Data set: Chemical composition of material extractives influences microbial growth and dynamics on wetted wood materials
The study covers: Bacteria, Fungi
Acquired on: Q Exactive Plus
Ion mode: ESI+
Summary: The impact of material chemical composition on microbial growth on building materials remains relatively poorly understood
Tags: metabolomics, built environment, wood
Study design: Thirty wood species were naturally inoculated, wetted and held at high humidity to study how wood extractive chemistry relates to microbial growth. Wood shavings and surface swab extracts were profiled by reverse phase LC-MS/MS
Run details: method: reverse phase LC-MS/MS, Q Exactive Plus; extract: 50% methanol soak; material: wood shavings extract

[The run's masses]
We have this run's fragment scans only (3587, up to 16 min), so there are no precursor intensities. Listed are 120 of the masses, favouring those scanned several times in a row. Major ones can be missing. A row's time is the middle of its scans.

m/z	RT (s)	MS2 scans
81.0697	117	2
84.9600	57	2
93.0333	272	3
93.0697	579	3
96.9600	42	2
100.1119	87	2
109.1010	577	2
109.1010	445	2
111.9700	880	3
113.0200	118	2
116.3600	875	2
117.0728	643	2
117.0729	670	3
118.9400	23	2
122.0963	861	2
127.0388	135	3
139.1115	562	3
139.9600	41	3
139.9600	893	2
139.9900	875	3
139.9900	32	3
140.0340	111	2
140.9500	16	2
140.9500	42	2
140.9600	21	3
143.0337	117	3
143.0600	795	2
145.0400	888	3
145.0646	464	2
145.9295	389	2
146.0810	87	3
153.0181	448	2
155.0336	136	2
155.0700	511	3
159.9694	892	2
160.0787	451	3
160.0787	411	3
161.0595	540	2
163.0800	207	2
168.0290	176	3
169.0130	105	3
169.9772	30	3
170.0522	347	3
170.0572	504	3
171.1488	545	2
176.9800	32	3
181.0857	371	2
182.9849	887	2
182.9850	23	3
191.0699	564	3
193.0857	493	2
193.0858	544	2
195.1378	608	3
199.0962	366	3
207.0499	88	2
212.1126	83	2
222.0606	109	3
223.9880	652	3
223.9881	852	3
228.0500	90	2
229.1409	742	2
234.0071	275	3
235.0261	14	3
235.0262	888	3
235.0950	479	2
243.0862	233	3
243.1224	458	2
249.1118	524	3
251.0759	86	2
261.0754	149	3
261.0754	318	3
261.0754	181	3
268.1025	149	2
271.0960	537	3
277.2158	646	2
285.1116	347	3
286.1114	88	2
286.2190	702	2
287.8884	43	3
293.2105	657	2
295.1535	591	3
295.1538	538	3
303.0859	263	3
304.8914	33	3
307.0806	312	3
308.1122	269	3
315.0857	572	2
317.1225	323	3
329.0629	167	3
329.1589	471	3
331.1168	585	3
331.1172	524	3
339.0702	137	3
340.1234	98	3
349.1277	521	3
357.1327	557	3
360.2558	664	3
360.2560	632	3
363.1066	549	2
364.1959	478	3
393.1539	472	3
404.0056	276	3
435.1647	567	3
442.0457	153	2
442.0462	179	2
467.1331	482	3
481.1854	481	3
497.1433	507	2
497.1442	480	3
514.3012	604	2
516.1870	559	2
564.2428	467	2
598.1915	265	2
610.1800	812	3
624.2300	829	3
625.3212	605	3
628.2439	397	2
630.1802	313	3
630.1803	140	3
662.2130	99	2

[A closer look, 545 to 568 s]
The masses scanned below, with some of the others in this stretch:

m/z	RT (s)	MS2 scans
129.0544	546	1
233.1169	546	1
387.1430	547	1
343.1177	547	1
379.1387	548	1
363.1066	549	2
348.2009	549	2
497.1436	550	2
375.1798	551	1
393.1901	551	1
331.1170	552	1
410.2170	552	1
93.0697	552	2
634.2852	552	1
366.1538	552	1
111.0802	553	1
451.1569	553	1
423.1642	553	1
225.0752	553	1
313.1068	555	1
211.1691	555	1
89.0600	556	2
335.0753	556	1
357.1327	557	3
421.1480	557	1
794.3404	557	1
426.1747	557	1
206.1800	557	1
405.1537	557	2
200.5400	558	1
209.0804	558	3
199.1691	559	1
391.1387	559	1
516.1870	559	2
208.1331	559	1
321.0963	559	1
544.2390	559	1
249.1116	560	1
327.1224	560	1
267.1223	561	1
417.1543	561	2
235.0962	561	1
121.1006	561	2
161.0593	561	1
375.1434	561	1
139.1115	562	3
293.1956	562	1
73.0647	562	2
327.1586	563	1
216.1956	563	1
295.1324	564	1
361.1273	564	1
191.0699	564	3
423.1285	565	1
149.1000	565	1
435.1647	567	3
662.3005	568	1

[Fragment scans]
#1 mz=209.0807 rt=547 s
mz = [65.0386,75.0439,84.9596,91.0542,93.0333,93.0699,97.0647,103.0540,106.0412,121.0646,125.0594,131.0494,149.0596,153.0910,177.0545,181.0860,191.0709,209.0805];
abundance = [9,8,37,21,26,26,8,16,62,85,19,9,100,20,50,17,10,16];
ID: Composition C11H13O4+; not identified further. (p = 1.00).
Peak assignments: m/z 65.0386 C5H5+; m/z 75.0439 C3H7O2+; m/z 91.0542 C7H7+; m/z 93.0333 C6H5O+; m/z 93.0699 C7H9+; m/z 97.0647 C6H9O+; m/z 103.0540 C8H7+; m/z 106.0412 C7H6O+•; m/z 121.0646 C8H9O+; m/z 125.0594 C7H9O2+; m/z 131.0494 C9H7O+; m/z 149.0596 C9H9O2+; m/z 153.0910 C9H13O2+; m/z 177.0545 C10H9O3+; m/z 181.0860 C10H13O3+; m/z 191.0709 C11H11O3+; m/z 209.0805 C11H13O4+ (precursor)

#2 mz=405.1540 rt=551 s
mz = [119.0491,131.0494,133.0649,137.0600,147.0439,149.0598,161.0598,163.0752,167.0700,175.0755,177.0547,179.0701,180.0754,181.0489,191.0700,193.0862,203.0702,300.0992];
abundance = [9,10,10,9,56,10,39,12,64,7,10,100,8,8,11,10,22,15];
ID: Ion C21H25O8+, likely [M+H]+ of C21H24O8; structure open. (p = 0.85).
Ranked candidates for C21H24O8 [M+H]+: Nitidanin, COc1cc(C2Oc3cc(C=CCO)cc(OC)c3OC2CO)cc(OC)c1O: 0.12; COc1cc(C=CC=O)ccc1OC(CO)C(O)c1cc(OC)c(O)c(OC)c1: 0.04; not listed: 0.84
Peak assignments: m/z 119.0491 C8H7O+; m/z 131.0494 C9H7O+; m/z 133.0649 C9H9O+; m/z 137.0600 C8H9O2+; m/z 147.0439 C9H7O2+; m/z 149.0598 C9H9O2+; m/z 161.0598 C10H9O2+; m/z 163.0752 C10H11O2+; m/z 167.0700 C9H11O3+; m/z 175.0755 C11H11O2+; m/z 177.0547 C10H9O3+; m/z 179.0701 C10H11O3+; m/z 181.0489 C9H9O4+; m/z 191.0700 C11H11O3+; m/z 193.0862 C11H13O3+; m/z 203.0702 C12H11O3+; m/z 300.0992 C17H16O5+•

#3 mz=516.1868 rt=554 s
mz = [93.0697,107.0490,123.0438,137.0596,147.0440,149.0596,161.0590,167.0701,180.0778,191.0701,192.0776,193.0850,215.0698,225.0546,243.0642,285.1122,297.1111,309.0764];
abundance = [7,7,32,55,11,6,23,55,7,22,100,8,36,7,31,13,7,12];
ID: Formula candidates: C26H30NO10+, score 0.60; C27H34NO5S2+, score 0.14; C21H35NNaO10S+, score 0.10. If C26H30NO10+: fragment formulas: 309.0764 C18H13O5+, 297.1111 C18H17O4+, 285.1122 C17H17O4+, 243.0642 C14H11O4+, 225.0546 C14H9O3+, 215.0698 C13H11O3+, 193.0850 C11H13O3+, 191.0701 C11H11O3+, 167.0701 C9H11O3+, 161.0590 C10H9O2+, 149.0596 C9H9O2+, 147.0440 C9H7O2+, 137.0596 C8H9O2+, 123.0438 C7H7O2+, 107.0490 C7H7O+, 93.0697 C7H9+.

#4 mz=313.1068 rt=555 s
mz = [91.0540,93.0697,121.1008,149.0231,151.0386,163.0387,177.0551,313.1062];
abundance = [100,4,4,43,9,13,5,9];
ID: Tentative composition C18H17O5+. (p = 0.65).
Peak assignments: m/z 91.0540 C7H7+; m/z 93.0697 C7H9+; m/z 149.0231 C8H5O3+; m/z 151.0386 C8H7O3+; m/z 163.0387 C9H7O3+; m/z 177.0551 C10H9O3+; m/z 313.1062 C18H17O5+ (precursor)

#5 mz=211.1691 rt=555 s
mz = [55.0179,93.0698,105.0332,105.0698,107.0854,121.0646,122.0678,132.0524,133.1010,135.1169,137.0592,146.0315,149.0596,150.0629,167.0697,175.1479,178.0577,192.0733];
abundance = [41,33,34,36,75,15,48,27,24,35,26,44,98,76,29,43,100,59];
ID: Tentative composition C13H23O2+. Some main peaks are unassigned, so the spectrum may be mixed.

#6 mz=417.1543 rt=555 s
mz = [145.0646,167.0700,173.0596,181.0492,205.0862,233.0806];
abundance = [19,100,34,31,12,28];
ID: Composition C22H25O8+; not identified further. (p = 0.99). Class: Furanoid lignans.
Ranked candidates for C22H26O9 [M+H-H2O]+: Ciwujiatone, COc1cc(C(=O)C2COC(c3cc(OC)c(O)c(OC)c3)C2CO)cc(OC)c1O: 0.34; not listed: 0.66
Peak assignments: m/z 145.0646 C10H9O+; m/z 167.0700 C9H11O3+; m/z 173.0596 C11H9O2+; m/z 181.0492 C9H9O4+; m/z 205.0862 C12H13O3+; m/z 233.0806 C13H13O4+

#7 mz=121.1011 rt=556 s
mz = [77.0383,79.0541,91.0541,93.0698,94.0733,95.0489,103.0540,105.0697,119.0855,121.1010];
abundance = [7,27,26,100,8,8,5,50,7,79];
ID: Composition C9H13+; not identified further. (p = 1.00).
Peak assignments: m/z 77.0383 C6H5+; m/z 79.0541 C6H7+; m/z 91.0541 C7H7+; m/z 93.0698 C7H9+; m/z 105.0697 C8H9+; m/z 121.1010 C9H13+ (precursor)

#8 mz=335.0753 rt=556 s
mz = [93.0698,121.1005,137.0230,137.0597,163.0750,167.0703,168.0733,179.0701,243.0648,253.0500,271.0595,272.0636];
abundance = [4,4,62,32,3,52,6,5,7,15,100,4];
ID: Tentative composition C16H15O8+. (p = 0.81).
Peak assignments: m/z 137.0230 C7H5O3+; m/z 137.0597 C8H9O2+; m/z 167.0703 C9H11O3+; m/z 179.0701 C10H11O3+; m/z 243.0648 C14H11O4+; m/z 253.0500 C15H9O4+; m/z 271.0595 C15H11O5+

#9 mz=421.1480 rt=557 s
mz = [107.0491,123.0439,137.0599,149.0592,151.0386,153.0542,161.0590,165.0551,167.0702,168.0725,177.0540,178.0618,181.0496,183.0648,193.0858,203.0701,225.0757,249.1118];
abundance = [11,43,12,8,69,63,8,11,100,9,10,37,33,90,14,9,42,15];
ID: Ion C21H25O9+, likely [M+H]+ of C21H24O9; structure open. (p = 0.92).
Peak assignments: m/z 107.0491 C7H7O+; m/z 123.0439 C7H7O2+; m/z 137.0599 C8H9O2+; m/z 149.0592 C9H9O2+; m/z 151.0386 C8H7O3+; m/z 153.0542 C8H9O3+; m/z 161.0590 C10H9O2+; m/z 165.0551 C9H9O3+; m/z 167.0702 C9H11O3+; m/z 177.0540 C10H9O3+; m/z 178.0618 C10H10O3+•; m/z 181.0496 C9H9O4+; m/z 183.0648 C9H11O4+; m/z 193.0858 C11H13O3+; m/z 203.0701 C12H11O3+; m/z 225.0757 C11H13O5+; m/z 249.1118 C14H17O4+

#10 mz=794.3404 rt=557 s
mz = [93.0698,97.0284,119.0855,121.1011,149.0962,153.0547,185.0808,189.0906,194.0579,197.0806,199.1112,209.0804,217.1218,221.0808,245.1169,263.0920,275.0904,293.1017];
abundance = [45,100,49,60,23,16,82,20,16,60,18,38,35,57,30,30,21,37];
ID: By mass alone: 153.0547 C8H9O3+, 149.0962 C10H13O+, 121.1011 C9H13+, 119.0855 C9H11+, 97.0284 C5H5O2+, 93.0698 C7H9+.

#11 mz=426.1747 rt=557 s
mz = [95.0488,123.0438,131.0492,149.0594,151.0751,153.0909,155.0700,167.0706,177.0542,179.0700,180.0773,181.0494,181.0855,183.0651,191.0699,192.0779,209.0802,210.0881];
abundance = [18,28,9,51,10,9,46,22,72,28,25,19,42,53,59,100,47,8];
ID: Ion C20H28NO9+, likely [M+NH4]+ of C20H24O9; structure open. (p = 1.00).
Ranked candidates for C20H24O9 [M+NH4]+: COc1cc(C(O)C(CO)Oc2c(OC)cc(C=O)cc2OC)cc(OC)c1O (in silico): 0.17; not listed: 0.83
Peak assignments: m/z 95.0488 C6H7O+; m/z 123.0438 C7H7O2+; m/z 131.0492 C9H7O+; m/z 149.0594 C9H9O2+; m/z 151.0751 C9H11O2+; m/z 153.0909 C9H13O2+; m/z 155.0700 C8H11O3+; m/z 167.0706 C9H11O3+; m/z 177.0542 C10H9O3+; m/z 179.0700 C10H11O3+; m/z 180.0773 C10H12O3+•; m/z 181.0494 C9H9O4+; m/z 181.0855 C10H13O3+; m/z 183.0651 C9H11O4+; m/z 191.0699 C11H11O3+; m/z 192.0779 C11H12O3+•; m/z 209.0802 C11H13O4+

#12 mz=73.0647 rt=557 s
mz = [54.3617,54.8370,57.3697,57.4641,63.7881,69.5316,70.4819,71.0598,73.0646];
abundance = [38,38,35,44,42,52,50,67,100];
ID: Composition C4H9O+; not identified further. A better scan would help confirm this.

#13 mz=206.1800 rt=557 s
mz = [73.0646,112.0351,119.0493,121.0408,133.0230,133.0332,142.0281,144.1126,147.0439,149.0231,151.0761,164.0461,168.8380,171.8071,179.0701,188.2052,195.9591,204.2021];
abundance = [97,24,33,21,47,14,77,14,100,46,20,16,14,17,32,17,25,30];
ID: Unassigned.

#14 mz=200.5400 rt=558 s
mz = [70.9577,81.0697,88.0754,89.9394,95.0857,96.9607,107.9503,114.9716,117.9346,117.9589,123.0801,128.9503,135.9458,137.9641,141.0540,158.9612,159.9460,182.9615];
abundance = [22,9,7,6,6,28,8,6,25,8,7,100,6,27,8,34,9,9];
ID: Likely inorganic or metal-containing ion. (p = 0.65)

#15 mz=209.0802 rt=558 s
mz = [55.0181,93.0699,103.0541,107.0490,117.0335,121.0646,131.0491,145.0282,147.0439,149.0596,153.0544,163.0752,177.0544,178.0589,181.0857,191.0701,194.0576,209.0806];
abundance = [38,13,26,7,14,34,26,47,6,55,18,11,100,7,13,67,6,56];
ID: Sinapaldehyde, C11H12O4, [M+H]+, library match (level 2). SMILES COc1cc(C=CC=O)cc(OC)c1O Regioisomers cannot be ruled out by MS2. Class: Benzenoids / Phenols.
Peak assignments: m/z 55.0181 C3H3O+; m/z 93.0699 C7H9+; m/z 103.0541 C8H7+; m/z 107.0490 C7H7O+; m/z 117.0335 C8H5O+; m/z 121.0646 C8H9O+; m/z 131.0491 C9H7O+; m/z 145.0282 C9H5O2+; m/z 147.0439 C9H7O2+ coumaroyl acylium; m/z 149.0596 C9H9O2+; m/z 153.0544 C8H9O3+ (*c1cc(OC)c(O)c(OC)c1); m/z 177.0544 C10H9O3+ feruloyl acylium; m/z 191.0701 C11H11O3+; m/z 209.0806 C11H13O4+ (precursor)

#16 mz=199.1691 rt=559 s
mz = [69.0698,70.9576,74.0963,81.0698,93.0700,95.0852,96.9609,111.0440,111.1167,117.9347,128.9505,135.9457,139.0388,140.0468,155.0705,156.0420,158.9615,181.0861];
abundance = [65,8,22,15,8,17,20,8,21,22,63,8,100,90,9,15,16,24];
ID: Ion C12H23O2+, likely [M+H]+ of C12H22O2; structure open. Some main peaks are unassigned, so the spectrum may be mixed.

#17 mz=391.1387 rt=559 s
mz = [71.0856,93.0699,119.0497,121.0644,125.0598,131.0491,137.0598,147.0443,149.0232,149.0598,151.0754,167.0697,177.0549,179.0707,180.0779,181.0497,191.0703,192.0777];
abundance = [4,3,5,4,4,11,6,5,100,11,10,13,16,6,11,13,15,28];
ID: Ion C20H23O8+, likely [M+H]+ of C20H22O8; structure open. (p = 0.95).
Peak assignments: m/z 119.0497 C8H7O+; m/z 131.0491 C9H7O+; m/z 137.0598 C8H9O2+; m/z 147.0443 C9H7O2+; m/z 149.0232 C8H5O3+; m/z 149.0598 C9H9O2+; m/z 151.0754 C9H11O2+; m/z 167.0697 C9H11O3+; m/z 177.0549 C10H9O3+; m/z 179.0707 C10H11O3+; m/z 180.0779 C10H12O3+•; m/z 181.0497 C9H9O4+; m/z 191.0703 C11H11O3+; m/z 192.0777 C11H12O3+•

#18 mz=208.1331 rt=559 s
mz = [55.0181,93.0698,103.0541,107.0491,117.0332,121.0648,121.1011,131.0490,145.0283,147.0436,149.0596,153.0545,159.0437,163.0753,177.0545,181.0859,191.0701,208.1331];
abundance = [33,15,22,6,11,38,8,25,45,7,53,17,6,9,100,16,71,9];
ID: Tentative composition C12H18NO2+. Some main peaks are unassigned, so the spectrum may be mixed.

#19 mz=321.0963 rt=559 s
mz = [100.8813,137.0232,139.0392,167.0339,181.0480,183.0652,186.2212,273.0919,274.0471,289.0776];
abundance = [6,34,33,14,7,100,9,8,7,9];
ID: Tentative composition C16H17O7+. (p = 0.84).
Peak assignments: m/z 137.0232 C7H5O3+; m/z 139.0392 C7H7O3+; m/z 167.0339 C8H7O4+; m/z 183.0652 C9H11O4+

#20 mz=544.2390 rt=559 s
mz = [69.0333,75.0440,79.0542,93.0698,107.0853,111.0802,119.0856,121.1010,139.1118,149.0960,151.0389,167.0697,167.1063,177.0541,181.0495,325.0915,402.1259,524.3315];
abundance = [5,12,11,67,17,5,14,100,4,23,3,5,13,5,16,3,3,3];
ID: Ion C25H38NO12+, likely [M+NH4]+ of C25H34O12; structure open. (p = 0.94).
Peak assignments: m/z 69.0333 C4H5O+; m/z 75.0440 C3H7O2+; m/z 79.0542 C6H7+; m/z 93.0698 C7H9+; m/z 107.0853 C8H11+; m/z 111.0802 C7H11O+; m/z 119.0856 C9H11+; m/z 121.1010 C9H13+; m/z 139.1118 C9H15O+; m/z 149.0960 C10H13O+; m/z 167.0697 C9H11O3+; m/z 167.1063 C10H15O2+; m/z 177.0541 C10H9O3+; m/z 181.0495 C9H9O4+

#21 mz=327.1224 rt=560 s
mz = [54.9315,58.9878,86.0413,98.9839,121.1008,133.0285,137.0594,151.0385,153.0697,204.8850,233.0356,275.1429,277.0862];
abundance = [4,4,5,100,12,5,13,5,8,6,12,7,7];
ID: Tentative composition C19H19O5+. A better scan would help confirm this. Some main peaks are unassigned, so the spectrum may be mixed.

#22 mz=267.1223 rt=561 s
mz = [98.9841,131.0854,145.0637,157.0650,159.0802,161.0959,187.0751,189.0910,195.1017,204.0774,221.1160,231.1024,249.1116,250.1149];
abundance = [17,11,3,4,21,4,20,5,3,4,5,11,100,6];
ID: Ion C14H19O5+, likely [M+H]+ of C14H18O5; structure open. (p = 0.94).
Peak assignments: m/z 131.0854 C10H11+; m/z 159.0802 C11H11O+; m/z 187.0751 C12H11O2+; m/z 189.0910 C12H13O2+; m/z 221.1160 C13H17O3+; m/z 249.1116 C14H17O4+

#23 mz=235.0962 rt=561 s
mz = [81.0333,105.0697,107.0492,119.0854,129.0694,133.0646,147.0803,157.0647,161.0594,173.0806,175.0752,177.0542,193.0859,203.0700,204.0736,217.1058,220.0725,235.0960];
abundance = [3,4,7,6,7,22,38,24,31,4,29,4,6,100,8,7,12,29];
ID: Composition C13H15O4+; not identified further. (p = 1.00).
Peak assignments: m/z 107.0492 C7H7O+; m/z 119.0854 C9H11+; m/z 129.0694 C10H9+; m/z 133.0646 C9H9O+; m/z 147.0803 C10H11O+; m/z 157.0647 C11H9O+; m/z 161.0594 C10H9O2+; m/z 175.0752 C11H11O2+; m/z 193.0859 C11H13O3+; m/z 203.0700 C12H11O3+; m/z 220.0725 C12H12O4+•; m/z 235.0960 C13H15O4+ (precursor)

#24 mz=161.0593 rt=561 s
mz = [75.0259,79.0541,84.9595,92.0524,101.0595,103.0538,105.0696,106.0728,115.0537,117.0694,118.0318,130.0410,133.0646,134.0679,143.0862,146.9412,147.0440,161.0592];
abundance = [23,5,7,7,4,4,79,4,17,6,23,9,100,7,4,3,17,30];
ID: Composition C10H9O2+; not identified further. (p = 1.00).
Peak assignments: m/z 79.0541 C6H7+; m/z 105.0696 C8H9+; m/z 115.0537 C9H7+; m/z 117.0694 C9H9+; m/z 133.0646 C9H9O+; m/z 147.0440 C9H7O2+; m/z 161.0592 C10H9O2+ (precursor)

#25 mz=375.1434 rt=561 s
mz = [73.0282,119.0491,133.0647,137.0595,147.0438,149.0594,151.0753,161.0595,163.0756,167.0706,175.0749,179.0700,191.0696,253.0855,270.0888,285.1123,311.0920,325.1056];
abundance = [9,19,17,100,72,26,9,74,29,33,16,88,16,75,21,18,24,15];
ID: Composition C20H23O7+; not identified further. (p = 0.98).
Ranked candidates for C20H22O7 [M+H]+: COc1cc(C2Oc3c(OC)cc(C(=O)CCO)cc3C2CO)ccc1O: 0.18; COc1cc(C2Oc3cc(C=CCO)cc(OC)c3OC2CO)ccc1O: 0.03; not listed: 0.79
Peak assignments: m/z 73.0282 C3H5O2+; m/z 119.0491 C8H7O+; m/z 133.0647 C9H9O+; m/z 137.0595 C8H9O2+; m/z 147.0438 C9H7O2+; m/z 149.0594 C9H9O2+; m/z 151.0753 C9H11O2+; m/z 161.0595 C10H9O2+; m/z 163.0756 C10H11O2+; m/z 167.0706 C9H11O3+; m/z 175.0749 C11H11O2+; m/z 179.0700 C10H11O3+; m/z 191.0696 C11H11O3+; m/z 253.0855 C16H13O3+; m/z 270.0888 C16H14O4+•; m/z 285.1123 C17H17O4+; m/z 311.0920 C18H15O5+; m/z 325.1056 C19H17O5+

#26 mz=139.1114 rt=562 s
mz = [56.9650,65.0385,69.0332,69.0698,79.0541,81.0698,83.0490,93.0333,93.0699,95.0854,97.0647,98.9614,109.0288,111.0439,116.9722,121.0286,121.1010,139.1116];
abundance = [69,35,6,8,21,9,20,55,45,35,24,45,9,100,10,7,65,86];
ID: Composition C9H15O+; not identified further.

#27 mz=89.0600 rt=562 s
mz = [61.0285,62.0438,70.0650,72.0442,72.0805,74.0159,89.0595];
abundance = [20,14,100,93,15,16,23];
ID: Losses from the precursor: C2H4 to 61.0285. By mass alone: 61.0285 C2H5O2+.

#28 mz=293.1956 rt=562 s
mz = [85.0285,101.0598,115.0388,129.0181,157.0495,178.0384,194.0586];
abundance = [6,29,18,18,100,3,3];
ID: By mass alone: 101.0598 C5H9O2+, 85.0285 C4H5O2+.

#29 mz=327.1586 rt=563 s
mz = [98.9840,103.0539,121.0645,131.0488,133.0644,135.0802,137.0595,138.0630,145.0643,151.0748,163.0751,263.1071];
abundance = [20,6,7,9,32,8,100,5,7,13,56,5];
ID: Composition C20H23O4+; not identified further. (p = 1.00).
Peak assignments: m/z 103.0539 C8H7+; m/z 121.0645 C8H9O+; m/z 131.0488 C9H7O+; m/z 133.0644 C9H9O+; m/z 135.0802 C9H11O+; m/z 137.0595 C8H9O2+; m/z 145.0643 C10H9O+; m/z 151.0748 C9H11O2+; m/z 163.0751 C10H11O2+; m/z 263.1071 C18H15O2+

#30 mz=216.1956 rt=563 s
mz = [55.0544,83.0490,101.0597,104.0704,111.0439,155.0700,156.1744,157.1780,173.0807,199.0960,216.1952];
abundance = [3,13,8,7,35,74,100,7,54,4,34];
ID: Tentative composition C12H26NO2+.

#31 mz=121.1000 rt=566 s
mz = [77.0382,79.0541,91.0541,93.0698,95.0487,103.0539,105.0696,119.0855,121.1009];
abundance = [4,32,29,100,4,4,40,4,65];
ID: Composition C9H13+; not identified further. (p = 0.92).
Peak assignments: m/z 77.0382 C6H5+; m/z 79.0541 C6H7+; m/z 91.0541 C7H7+; m/z 93.0698 C7H9+; m/z 105.0696 C8H9+; m/z 121.1009 C9H13+ (precursor)

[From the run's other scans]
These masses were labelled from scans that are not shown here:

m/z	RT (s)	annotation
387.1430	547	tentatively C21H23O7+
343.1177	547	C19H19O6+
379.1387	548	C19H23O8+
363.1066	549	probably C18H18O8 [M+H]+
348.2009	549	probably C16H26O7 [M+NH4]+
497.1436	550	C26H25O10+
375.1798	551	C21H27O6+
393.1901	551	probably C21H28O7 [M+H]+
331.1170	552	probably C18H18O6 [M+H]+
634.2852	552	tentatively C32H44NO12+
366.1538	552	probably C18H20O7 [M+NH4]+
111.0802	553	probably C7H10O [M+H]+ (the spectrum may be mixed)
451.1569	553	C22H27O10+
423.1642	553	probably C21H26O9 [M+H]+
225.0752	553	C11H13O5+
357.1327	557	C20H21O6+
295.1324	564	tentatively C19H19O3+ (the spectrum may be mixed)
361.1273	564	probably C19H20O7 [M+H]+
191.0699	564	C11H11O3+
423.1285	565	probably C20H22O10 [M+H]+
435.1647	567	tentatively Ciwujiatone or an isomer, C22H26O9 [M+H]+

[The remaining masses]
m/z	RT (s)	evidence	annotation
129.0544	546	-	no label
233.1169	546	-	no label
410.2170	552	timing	probably [M+NH4]+ of the molecule that gives 393.1901 (C21H28O7)
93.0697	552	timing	probably [M+H-H2O]+ of the molecule that gives 111.0802 (C7H10O)
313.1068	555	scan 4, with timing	probably [M+H-H2O]+ of the molecule that gives 331.1170 (C18H18O6)
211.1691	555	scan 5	tentatively C13H23O2+ (the spectrum may be mixed)
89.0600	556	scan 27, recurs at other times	no label (perhaps background, or a peak's tail)
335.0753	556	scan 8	tentatively C16H15O8+
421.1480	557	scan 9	probably C21H24O9 [M+H]+
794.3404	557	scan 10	no label
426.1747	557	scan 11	probably C20H24O9 [M+NH4]+
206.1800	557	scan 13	no label
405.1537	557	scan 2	probably C21H24O8 [M+H]+
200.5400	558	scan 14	probably an inorganic or metal-containing ion
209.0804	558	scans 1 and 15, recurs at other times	putatively Sinapaldehyde, C11H12O4 [M+H]+ (perhaps background, or a peak's tail)
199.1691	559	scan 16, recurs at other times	probably C12H22O2 [M+H]+ (the spectrum may be mixed) (perhaps background, or a peak's tail)
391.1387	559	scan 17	probably C20H22O8 [M+H]+
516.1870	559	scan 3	no label
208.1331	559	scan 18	tentatively C12H18NO2+ (the spectrum may be mixed)
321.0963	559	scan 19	tentatively C16H17O7+
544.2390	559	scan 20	probably C25H34O12 [M+NH4]+
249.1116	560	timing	probably [M+H-H2O]+ of the molecule that gives 267.1223 (C14H18O5)
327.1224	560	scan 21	tentatively C19H19O5+ (the spectrum may be mixed)
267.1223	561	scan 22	probably C14H18O5 [M+H]+
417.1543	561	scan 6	C22H25O8+
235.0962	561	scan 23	C13H15O4+
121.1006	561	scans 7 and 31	C9H13+
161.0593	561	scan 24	C10H9O2+
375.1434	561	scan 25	C20H23O7+
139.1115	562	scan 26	probably C9H15O+
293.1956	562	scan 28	no label
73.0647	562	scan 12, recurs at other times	probably C4H9O+ (perhaps background, or a peak's tail)
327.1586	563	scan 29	C20H23O4+
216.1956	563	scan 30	tentatively C12H26NO2+
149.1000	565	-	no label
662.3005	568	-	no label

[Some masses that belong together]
- At 551 s, 2 masses probably come from one molecule, C21H28O7: 393.1901 [M+H]+ and 410.2170 [M+NH4]+.
- At 552 s, 2 masses probably come from one molecule, C18H18O6: 331.1170 [M+H]+ and 313.1068 [M+H-H2O]+.
- At 553 s, 2 masses probably come from one molecule, C7H10O: 111.0802 [M+H]+ and 93.0697 [M+H-H2O]+.
- At 561 s, 2 masses probably come from one molecule, C14H18O5: 267.1223 [M+H]+ and 249.1116 [M+H-H2O]+.